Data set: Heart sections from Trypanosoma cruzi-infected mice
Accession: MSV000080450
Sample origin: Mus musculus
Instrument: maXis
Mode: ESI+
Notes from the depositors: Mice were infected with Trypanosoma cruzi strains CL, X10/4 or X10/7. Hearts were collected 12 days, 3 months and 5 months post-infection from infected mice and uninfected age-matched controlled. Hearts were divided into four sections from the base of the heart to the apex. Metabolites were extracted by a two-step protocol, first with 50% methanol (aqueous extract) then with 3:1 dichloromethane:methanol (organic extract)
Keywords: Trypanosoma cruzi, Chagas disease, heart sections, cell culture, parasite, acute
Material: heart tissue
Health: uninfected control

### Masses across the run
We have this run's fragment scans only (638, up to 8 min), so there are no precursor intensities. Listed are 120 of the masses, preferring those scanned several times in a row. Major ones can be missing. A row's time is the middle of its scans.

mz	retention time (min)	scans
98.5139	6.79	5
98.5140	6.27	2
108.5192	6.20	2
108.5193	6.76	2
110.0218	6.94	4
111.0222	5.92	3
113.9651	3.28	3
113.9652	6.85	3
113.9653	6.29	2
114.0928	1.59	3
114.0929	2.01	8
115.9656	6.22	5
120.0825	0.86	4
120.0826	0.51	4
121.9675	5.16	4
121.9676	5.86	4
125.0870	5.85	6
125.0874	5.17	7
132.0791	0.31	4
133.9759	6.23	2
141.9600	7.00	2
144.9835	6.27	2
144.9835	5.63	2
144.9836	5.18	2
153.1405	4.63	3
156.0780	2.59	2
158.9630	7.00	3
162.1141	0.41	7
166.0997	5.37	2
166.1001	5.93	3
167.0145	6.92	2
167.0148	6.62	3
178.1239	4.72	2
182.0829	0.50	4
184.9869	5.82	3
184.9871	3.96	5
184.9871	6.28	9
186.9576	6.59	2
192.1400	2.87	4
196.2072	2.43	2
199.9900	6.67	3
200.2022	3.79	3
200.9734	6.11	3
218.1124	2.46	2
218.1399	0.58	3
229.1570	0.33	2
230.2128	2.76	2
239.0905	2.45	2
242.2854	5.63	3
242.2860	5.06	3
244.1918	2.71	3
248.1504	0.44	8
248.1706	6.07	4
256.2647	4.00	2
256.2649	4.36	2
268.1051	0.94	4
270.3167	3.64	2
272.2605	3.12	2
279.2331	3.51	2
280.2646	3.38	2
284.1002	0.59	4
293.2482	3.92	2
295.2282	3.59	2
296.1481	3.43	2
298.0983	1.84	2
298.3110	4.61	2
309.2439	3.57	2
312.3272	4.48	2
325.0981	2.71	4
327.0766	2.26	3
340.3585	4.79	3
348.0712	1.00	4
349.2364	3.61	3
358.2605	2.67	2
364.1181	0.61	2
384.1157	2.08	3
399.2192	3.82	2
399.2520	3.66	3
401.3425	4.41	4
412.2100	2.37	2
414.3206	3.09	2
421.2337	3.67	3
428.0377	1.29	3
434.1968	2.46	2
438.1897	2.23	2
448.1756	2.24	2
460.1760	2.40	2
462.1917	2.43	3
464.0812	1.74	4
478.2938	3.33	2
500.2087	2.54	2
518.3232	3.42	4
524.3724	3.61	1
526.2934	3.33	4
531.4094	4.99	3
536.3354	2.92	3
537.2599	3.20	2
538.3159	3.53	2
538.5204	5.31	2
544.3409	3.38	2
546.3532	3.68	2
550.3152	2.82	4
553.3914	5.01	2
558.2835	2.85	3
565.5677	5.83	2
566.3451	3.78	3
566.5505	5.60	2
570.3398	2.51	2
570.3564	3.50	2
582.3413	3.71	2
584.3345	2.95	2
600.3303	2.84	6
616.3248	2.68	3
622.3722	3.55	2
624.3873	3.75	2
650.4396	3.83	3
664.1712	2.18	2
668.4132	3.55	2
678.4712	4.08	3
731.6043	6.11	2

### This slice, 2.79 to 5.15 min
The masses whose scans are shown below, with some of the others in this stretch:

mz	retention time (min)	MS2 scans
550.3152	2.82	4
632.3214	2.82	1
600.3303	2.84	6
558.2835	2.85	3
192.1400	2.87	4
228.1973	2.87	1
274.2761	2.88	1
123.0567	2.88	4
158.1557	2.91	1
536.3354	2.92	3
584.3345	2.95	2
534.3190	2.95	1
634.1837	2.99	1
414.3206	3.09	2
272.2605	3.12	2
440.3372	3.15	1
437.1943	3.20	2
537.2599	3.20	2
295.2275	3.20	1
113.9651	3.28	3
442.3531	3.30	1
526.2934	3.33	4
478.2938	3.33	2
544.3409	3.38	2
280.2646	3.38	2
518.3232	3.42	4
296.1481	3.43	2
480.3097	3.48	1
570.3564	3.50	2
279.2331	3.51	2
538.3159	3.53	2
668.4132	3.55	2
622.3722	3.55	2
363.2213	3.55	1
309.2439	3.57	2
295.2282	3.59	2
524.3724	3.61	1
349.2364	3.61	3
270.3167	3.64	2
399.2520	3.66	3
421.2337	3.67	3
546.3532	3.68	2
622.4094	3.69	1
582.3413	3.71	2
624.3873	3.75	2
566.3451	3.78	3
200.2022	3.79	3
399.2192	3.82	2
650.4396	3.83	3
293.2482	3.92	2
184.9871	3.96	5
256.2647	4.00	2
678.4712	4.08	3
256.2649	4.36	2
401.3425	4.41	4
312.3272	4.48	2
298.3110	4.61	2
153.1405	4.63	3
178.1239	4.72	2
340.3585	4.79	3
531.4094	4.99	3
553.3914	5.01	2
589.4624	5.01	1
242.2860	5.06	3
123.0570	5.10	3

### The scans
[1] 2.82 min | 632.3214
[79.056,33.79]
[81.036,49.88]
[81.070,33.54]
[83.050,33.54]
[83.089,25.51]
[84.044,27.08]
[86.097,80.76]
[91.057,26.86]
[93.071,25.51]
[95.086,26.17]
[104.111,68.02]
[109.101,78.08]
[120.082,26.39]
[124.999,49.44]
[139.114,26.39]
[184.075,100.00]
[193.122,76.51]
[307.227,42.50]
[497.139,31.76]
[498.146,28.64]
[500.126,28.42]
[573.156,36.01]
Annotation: Low-mass fragments fit 120.082 C8H10N+, 95.086 C7H11+, 93.071 C7H9+, 86.097 C5H12N+, 79.056 C6H7+. Commonly read as 120.082 (phenylalanine immonium), though other structures fit. No confident formula. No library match.

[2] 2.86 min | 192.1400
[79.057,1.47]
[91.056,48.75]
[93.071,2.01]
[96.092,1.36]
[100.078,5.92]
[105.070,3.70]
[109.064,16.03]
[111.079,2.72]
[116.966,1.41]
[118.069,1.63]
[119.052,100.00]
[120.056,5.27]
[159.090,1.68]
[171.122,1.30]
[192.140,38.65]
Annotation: The ion is C12H18NO+. This scan alone may not settle the call.

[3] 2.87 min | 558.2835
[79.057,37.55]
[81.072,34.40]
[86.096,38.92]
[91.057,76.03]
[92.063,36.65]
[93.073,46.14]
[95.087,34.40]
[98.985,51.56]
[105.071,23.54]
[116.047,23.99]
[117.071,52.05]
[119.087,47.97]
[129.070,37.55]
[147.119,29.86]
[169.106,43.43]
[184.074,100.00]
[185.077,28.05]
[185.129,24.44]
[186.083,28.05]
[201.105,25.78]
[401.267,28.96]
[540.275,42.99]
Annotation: Losses from the precursor: H2O to 540.275. Low-mass fragments fit 147.119 C11H15+, 119.087 C9H11+, 105.071 C8H9+, 95.087 C7H11+, 81.072 C6H9+. No confident formula. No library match.

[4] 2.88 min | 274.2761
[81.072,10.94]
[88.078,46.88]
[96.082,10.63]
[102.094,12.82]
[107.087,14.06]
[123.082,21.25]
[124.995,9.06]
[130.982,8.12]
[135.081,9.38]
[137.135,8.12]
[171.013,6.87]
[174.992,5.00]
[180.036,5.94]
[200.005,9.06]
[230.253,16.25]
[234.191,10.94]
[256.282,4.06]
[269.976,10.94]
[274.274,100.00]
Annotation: The ion is C16H36NO2+. This scan alone may not settle the call.

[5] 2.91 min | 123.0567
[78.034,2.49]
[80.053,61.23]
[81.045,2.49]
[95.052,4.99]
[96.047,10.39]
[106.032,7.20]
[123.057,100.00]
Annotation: Losses from the precursor: NH3 to 106.032, HCN to 96.047, HNCO to 80.053. No confident formula. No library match.

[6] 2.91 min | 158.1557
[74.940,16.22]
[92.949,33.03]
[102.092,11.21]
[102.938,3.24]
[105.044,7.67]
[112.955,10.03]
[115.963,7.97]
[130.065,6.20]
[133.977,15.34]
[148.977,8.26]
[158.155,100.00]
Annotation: Tentative composition C9H20NO+. This scan alone may not settle the call.

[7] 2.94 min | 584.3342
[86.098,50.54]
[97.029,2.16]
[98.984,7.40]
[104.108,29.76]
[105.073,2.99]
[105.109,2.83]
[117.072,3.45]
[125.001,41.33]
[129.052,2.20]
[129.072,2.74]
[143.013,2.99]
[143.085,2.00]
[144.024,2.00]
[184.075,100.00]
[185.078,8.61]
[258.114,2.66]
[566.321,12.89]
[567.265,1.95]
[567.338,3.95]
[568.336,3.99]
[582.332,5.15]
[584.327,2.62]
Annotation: Tentatively the lipid LPC 22:6;O (C30H50NO8P, [M+H]+). Estimated probability 0.57.
Annotated peaks:
  m/z 184.075 C5H15NO4P+
  m/z 125.001 C2H6O4P+
  m/z 104.108 C5H14NO+
  m/z 98.984 H4O4P+
  m/z 86.098 C5H12N+

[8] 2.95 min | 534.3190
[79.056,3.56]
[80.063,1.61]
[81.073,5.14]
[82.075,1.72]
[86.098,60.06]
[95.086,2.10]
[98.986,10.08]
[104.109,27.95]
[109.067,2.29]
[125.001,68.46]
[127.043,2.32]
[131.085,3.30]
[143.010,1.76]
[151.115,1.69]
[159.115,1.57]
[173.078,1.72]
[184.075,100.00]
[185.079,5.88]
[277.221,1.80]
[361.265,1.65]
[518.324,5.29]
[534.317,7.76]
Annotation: Tentatively the lipid PC 18:2 (C26H48NO8P, [M+H]+). Estimated probability 0.69.
Annotated peaks:
  m/z 184.075 C5H15NO4P+
  m/z 125.001 C2H6O4P+
  m/z 104.109 C5H14NO+
  m/z 98.986 H4O4P+
  m/z 86.098 C5H12N+

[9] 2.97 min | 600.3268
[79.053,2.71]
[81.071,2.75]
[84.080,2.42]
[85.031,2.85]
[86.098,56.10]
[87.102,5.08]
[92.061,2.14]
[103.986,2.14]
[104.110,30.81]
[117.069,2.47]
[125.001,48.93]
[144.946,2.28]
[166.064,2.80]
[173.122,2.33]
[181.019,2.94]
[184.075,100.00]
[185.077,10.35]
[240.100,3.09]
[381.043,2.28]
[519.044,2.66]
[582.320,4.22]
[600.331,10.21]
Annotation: Likely formula C30H50NO9P ([M+H]+, ion C30H51NO9P+). Estimated probability 0.71. Likely class: Glycerophospholipids.
Annotated peaks:
  m/z 600.331 C30H51NO9P+ (precursor)
  m/z 582.320 C30H49NO8P+
  m/z 184.075 C5H15NO4P+
  m/z 125.001 C2H6O4P+
  m/z 86.098 C5H12N+

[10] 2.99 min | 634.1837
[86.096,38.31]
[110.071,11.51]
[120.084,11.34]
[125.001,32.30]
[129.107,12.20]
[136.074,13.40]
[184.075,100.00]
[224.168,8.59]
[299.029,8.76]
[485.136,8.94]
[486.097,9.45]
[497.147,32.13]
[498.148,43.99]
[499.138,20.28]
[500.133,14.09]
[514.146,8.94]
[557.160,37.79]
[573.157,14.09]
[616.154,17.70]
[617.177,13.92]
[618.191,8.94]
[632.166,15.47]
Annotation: Low-mass fragments fit 86.096 C5H12N+. No confident formula. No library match.

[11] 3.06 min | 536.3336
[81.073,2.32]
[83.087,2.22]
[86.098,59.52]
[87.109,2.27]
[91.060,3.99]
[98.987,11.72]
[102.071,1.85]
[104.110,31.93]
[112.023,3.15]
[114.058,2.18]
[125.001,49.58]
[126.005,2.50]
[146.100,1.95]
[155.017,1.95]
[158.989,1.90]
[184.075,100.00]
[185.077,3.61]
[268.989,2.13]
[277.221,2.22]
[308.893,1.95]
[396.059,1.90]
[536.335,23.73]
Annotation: Likely formula C26H50NO8P ([M+H]+, ion C26H51NO8P+). Estimated probability 0.96. Likely class: Glycerophospholipids.
Annotated peaks:
  m/z 536.335 C26H51NO8P+ (precursor)
  m/z 184.075 C5H15NO4P+
  m/z 125.001 C2H6O4P+
  m/z 86.098 C5H12N+

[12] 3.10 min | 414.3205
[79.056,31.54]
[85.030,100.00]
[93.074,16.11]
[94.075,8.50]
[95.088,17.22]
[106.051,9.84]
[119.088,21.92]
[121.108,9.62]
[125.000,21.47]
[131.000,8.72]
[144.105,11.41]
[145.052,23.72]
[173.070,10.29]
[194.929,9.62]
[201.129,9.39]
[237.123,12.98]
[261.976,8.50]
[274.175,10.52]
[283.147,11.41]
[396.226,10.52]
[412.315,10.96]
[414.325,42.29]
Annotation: Likely formula C23H43NO5 ([M+H]+, ion C23H44NO5+). This scan alone may not settle the call. Estimated probability 0.80.
Annotated peaks:
  m/z 414.325 C23H44NO5+ (precursor)
  m/z 201.129 C14H17O+
  m/z 106.051 C3H8NO3+
  m/z 85.030 C4H5O2+
  m/z 79.056 C6H7+

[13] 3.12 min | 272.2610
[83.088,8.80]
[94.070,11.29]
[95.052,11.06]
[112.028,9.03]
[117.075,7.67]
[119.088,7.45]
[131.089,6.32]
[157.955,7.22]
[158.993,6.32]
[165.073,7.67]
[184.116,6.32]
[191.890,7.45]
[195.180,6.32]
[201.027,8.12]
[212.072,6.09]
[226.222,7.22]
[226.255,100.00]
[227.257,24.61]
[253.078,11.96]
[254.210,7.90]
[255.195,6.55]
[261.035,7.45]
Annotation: The ion is C16H34NO2+. This scan alone may not settle the call. Estimated probability 0.94.
Annotated peaks:
  m/z 226.255 C15H32N+

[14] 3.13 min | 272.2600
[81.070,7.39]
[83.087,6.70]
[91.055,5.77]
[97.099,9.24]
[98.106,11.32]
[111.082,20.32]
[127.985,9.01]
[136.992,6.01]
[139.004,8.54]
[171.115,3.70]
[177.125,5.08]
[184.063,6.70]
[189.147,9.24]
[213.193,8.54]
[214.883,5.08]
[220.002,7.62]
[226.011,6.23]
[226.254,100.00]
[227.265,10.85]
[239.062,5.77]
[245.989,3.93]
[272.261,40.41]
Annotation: Tentative composition C16H34NO2+. Estimated probability 0.80.
Annotated peaks:
  m/z 272.261 C16H34NO2+ (precursor)
  m/z 226.254 C15H32N+
  m/z 111.082 C7H11O+
  m/z 91.055 C7H7+
  m/z 83.087 C6H11+
  m/z 81.070 C6H9+

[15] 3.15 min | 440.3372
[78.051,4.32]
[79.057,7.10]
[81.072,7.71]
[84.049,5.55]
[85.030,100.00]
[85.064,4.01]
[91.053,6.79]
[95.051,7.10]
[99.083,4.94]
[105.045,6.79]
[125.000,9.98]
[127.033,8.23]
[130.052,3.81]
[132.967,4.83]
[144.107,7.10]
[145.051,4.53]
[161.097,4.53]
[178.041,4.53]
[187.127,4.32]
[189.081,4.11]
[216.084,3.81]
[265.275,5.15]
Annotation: Tentative composition C25H46NO5+. Estimated probability 0.77. Likely class: Fatty Acyls.
Annotated peaks:
  m/z 161.097 C11H13O+
  m/z 145.051 C6H9O4+
  m/z 99.083 C6H11O+
  m/z 95.051 C6H7O+
  m/z 85.030 C4H5O2+

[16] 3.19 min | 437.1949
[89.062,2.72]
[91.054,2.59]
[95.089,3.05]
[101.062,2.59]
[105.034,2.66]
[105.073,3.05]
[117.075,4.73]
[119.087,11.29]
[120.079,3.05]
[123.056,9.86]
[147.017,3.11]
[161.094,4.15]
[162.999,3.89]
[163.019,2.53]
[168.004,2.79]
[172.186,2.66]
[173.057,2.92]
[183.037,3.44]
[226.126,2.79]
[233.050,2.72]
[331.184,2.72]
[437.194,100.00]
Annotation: Low-mass fragments fit 173.057 C6H9N2O4+, 119.087 C9H11+, 101.062 C5H9O2+. No confident formula. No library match.

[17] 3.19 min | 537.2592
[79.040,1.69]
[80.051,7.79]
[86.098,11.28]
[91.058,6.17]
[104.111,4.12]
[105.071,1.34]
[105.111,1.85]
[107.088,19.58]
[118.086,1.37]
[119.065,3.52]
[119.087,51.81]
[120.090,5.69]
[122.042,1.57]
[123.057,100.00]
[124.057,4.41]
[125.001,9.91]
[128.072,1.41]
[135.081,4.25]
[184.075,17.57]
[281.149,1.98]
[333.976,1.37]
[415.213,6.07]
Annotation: Low-mass fragments fit 119.087 C9H11+, 86.098 C5H12N+, 80.051 C5H6N+. No confident formula. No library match.

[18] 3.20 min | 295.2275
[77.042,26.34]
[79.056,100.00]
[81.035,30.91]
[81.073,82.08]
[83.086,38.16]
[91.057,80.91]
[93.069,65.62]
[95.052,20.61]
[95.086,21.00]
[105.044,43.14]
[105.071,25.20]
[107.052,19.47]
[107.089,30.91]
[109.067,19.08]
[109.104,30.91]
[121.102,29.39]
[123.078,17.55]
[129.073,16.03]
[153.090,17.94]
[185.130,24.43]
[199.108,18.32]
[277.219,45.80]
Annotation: The ion is C18H31O3+. This scan alone may not settle the call. Much of the strong signal is not assigned to this ion.

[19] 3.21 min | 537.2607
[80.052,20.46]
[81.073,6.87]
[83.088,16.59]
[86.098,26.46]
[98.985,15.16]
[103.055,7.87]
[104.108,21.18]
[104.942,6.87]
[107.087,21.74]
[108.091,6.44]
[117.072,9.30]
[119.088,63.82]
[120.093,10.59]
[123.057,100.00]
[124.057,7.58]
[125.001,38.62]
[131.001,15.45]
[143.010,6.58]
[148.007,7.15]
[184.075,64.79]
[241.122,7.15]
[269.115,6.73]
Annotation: Low-mass fragments fit 119.088 C9H11+, 117.072 C9H9+, 107.087 C8H11+, 104.108 C5H14NO+, 103.055 C8H7+, 86.098 C5H12N+. Commonly read as 104.108 (choline), though other structures fit. No confident formula. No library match.

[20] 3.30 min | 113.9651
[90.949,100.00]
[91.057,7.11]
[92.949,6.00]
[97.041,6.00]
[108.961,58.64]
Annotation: Likely iron adduct ion: FeC2H4NO+. This scan alone may not settle the call. Estimated probability 0.87.

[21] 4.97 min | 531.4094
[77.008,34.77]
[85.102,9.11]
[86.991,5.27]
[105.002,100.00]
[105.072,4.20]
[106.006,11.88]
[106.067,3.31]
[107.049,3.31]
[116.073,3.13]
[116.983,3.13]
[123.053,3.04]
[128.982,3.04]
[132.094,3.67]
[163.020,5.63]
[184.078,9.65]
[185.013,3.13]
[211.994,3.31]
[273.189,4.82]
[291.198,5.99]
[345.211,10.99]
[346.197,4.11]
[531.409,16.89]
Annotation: Likely formula C30H58O5S ([M+H]+, ion C30H59O5S+). Estimated probability 0.79.
Annotated peaks:
  m/z 531.409 C30H59O5S+ (precursor)
  m/z 345.211 C18H33O4S+
  m/z 291.198 C18H27O3+
  m/z 105.072 C8H9+
  m/z 105.002 C3H5O2S+
  m/z 86.991 C3H3OS+
  m/z 85.102 C6H13+

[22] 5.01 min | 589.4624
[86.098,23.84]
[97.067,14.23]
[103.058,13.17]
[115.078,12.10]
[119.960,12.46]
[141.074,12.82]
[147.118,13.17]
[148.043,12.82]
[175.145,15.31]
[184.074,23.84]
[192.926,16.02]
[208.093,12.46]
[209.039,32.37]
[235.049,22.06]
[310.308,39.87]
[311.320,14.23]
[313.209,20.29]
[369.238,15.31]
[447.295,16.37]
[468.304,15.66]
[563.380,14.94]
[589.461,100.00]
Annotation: Low-mass fragments fit 97.067 C6H9O+, 86.098 C5H12N+. No confident formula. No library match.

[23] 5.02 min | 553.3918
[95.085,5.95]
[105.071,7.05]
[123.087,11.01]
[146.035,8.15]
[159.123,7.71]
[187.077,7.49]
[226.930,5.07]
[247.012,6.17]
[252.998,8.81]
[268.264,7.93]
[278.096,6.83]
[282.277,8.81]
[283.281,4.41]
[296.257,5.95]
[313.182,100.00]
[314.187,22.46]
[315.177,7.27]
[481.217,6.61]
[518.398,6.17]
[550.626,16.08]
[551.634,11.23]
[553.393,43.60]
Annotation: Appears at about the same time as scan 21, and the two masses fit one molecule, C30H58O5S, as [M+H]+ there and [M+Na]+ here. The ion is then C30H58NaO5S+.
Ranked candidates for C30H58O5S [M+Na]+:
  Didodecyl 3,3'-sulphinylbispropionate, CCCCCCCCCCCCOC(=O)CC[S+]([O-])CCC(=O)OCCCCCCCCCCCC 0.24
  other 0.76
Annotated peaks:
  m/z 553.393 C30H58NaO5S+ (precursor)
  m/z 313.182 C15H30NaO3S+
  m/z 159.123 C9H19S+
  m/z 105.071 C8H9+

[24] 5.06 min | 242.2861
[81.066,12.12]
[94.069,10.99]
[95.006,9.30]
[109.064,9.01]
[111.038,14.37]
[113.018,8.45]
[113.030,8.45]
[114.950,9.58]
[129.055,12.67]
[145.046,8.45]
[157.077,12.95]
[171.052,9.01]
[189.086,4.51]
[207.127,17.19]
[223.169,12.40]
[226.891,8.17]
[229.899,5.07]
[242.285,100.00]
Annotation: Tentative composition C16H36N+. This scan alone may not settle the call.

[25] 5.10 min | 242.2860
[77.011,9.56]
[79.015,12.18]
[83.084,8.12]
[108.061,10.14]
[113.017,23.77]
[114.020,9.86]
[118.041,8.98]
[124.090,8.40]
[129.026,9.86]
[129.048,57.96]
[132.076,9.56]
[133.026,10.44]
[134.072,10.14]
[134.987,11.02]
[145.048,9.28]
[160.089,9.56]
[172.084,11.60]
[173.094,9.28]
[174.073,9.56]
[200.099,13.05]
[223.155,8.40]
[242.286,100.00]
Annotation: Tentative composition C16H36N+. This scan alone may not settle the call. Much of the strong signal is not assigned to this ion.

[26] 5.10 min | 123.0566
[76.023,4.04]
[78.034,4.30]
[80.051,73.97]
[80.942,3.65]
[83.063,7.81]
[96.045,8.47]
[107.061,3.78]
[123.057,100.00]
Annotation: Losses from the precursor: HNCO to 80.051. Low-mass fragments fit 80.051 C5H6N+. No confident formula. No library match.

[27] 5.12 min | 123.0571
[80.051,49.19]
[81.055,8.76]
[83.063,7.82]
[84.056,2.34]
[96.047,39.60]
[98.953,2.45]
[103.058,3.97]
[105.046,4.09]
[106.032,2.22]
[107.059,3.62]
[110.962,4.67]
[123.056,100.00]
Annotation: Losses from the precursor: HCN to 96.047, HNCO to 80.051. Low-mass fragments fit 80.051 C5H6N+. No confident formula. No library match.

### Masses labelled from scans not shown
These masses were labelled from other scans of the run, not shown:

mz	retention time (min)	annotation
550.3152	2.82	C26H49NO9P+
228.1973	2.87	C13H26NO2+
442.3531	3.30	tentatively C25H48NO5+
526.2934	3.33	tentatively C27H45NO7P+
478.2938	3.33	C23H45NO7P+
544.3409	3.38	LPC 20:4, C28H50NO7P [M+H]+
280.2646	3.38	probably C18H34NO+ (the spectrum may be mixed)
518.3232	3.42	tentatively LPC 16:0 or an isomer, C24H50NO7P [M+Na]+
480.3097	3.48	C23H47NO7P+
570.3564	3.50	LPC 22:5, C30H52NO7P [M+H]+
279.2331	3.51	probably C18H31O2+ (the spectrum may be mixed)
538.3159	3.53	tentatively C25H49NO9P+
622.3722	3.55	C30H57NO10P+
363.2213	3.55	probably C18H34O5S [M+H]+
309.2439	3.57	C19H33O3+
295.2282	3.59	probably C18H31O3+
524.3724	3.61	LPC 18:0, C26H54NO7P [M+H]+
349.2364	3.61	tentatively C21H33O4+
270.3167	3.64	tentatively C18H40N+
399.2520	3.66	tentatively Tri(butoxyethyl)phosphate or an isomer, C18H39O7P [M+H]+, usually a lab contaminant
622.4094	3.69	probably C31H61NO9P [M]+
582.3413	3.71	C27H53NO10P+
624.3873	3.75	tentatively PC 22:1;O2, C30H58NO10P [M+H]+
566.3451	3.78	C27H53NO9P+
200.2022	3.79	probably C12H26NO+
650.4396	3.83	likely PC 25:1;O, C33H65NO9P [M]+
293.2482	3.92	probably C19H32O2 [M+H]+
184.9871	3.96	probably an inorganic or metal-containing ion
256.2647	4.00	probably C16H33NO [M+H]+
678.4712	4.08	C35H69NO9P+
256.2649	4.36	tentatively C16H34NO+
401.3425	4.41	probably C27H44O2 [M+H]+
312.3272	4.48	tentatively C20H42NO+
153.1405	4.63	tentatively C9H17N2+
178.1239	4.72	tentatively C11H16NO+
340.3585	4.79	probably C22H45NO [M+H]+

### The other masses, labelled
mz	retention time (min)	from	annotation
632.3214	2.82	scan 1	not assigned
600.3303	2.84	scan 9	probably C30H50NO9P [M+H]+
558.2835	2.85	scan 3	not assigned
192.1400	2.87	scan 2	probably C12H18NO+
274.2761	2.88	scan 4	probably C16H36NO2+
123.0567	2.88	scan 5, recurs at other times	not assigned (perhaps background, or a peak's tail)
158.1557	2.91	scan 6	tentatively C9H20NO+
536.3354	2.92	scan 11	probably C26H50NO8P [M+H]+
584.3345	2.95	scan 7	tentatively LPC 22:6;O, C30H50NO8P [M+H]+
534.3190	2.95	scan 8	tentatively PC 18:2, C26H48NO8P [M+H]+
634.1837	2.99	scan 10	not assigned
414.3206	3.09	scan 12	probably C23H43NO5 [M+H]+
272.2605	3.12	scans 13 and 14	probably C16H34NO2+
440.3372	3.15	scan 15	tentatively C25H46NO5+
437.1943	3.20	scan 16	not assigned
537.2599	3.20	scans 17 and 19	not assigned
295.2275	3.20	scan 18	probably C18H31O3+ (the spectrum may be mixed)
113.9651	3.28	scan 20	probably an iron adduct ion
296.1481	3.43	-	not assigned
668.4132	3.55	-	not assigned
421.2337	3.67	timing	probably [M+Na]+ of the molecule that gives 399.2520 (tentatively Tri(butoxyethyl)phosphate or an isomer), usually a lab contaminant
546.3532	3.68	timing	probably [M+Na]+ of the molecule that gives 524.3724 (LPC 18:0)
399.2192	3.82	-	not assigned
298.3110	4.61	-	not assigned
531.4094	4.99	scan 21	probably C30H58O5S [M+H]+
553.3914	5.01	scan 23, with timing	probably [M+Na]+ of the molecule that gives 531.4094 (C30H58O5S)
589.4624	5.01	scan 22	not assigned
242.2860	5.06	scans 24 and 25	tentatively C16H36N+
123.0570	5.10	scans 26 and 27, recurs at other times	not assigned (perhaps background, or a peak's tail)

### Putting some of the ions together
- At 3.61 min, 2 masses probably come from one molecule, LPC 18:0 (C26H54NO7P): 524.3724 [M+H]+ and 546.3532 [M+Na]+.
- At 3.66 min, 2 masses probably come from one molecule, tentatively Tri(butoxyethyl)phosphate or an isomer (C18H39O7P), usually a lab contaminant: 399.2520 [M+H]+ and 421.2337 [M+Na]+.
- At 4.99 min, 2 masses probably come from one molecule, C30H58O5S: 531.4094 [M+H]+ and 553.3914 [M+Na]+.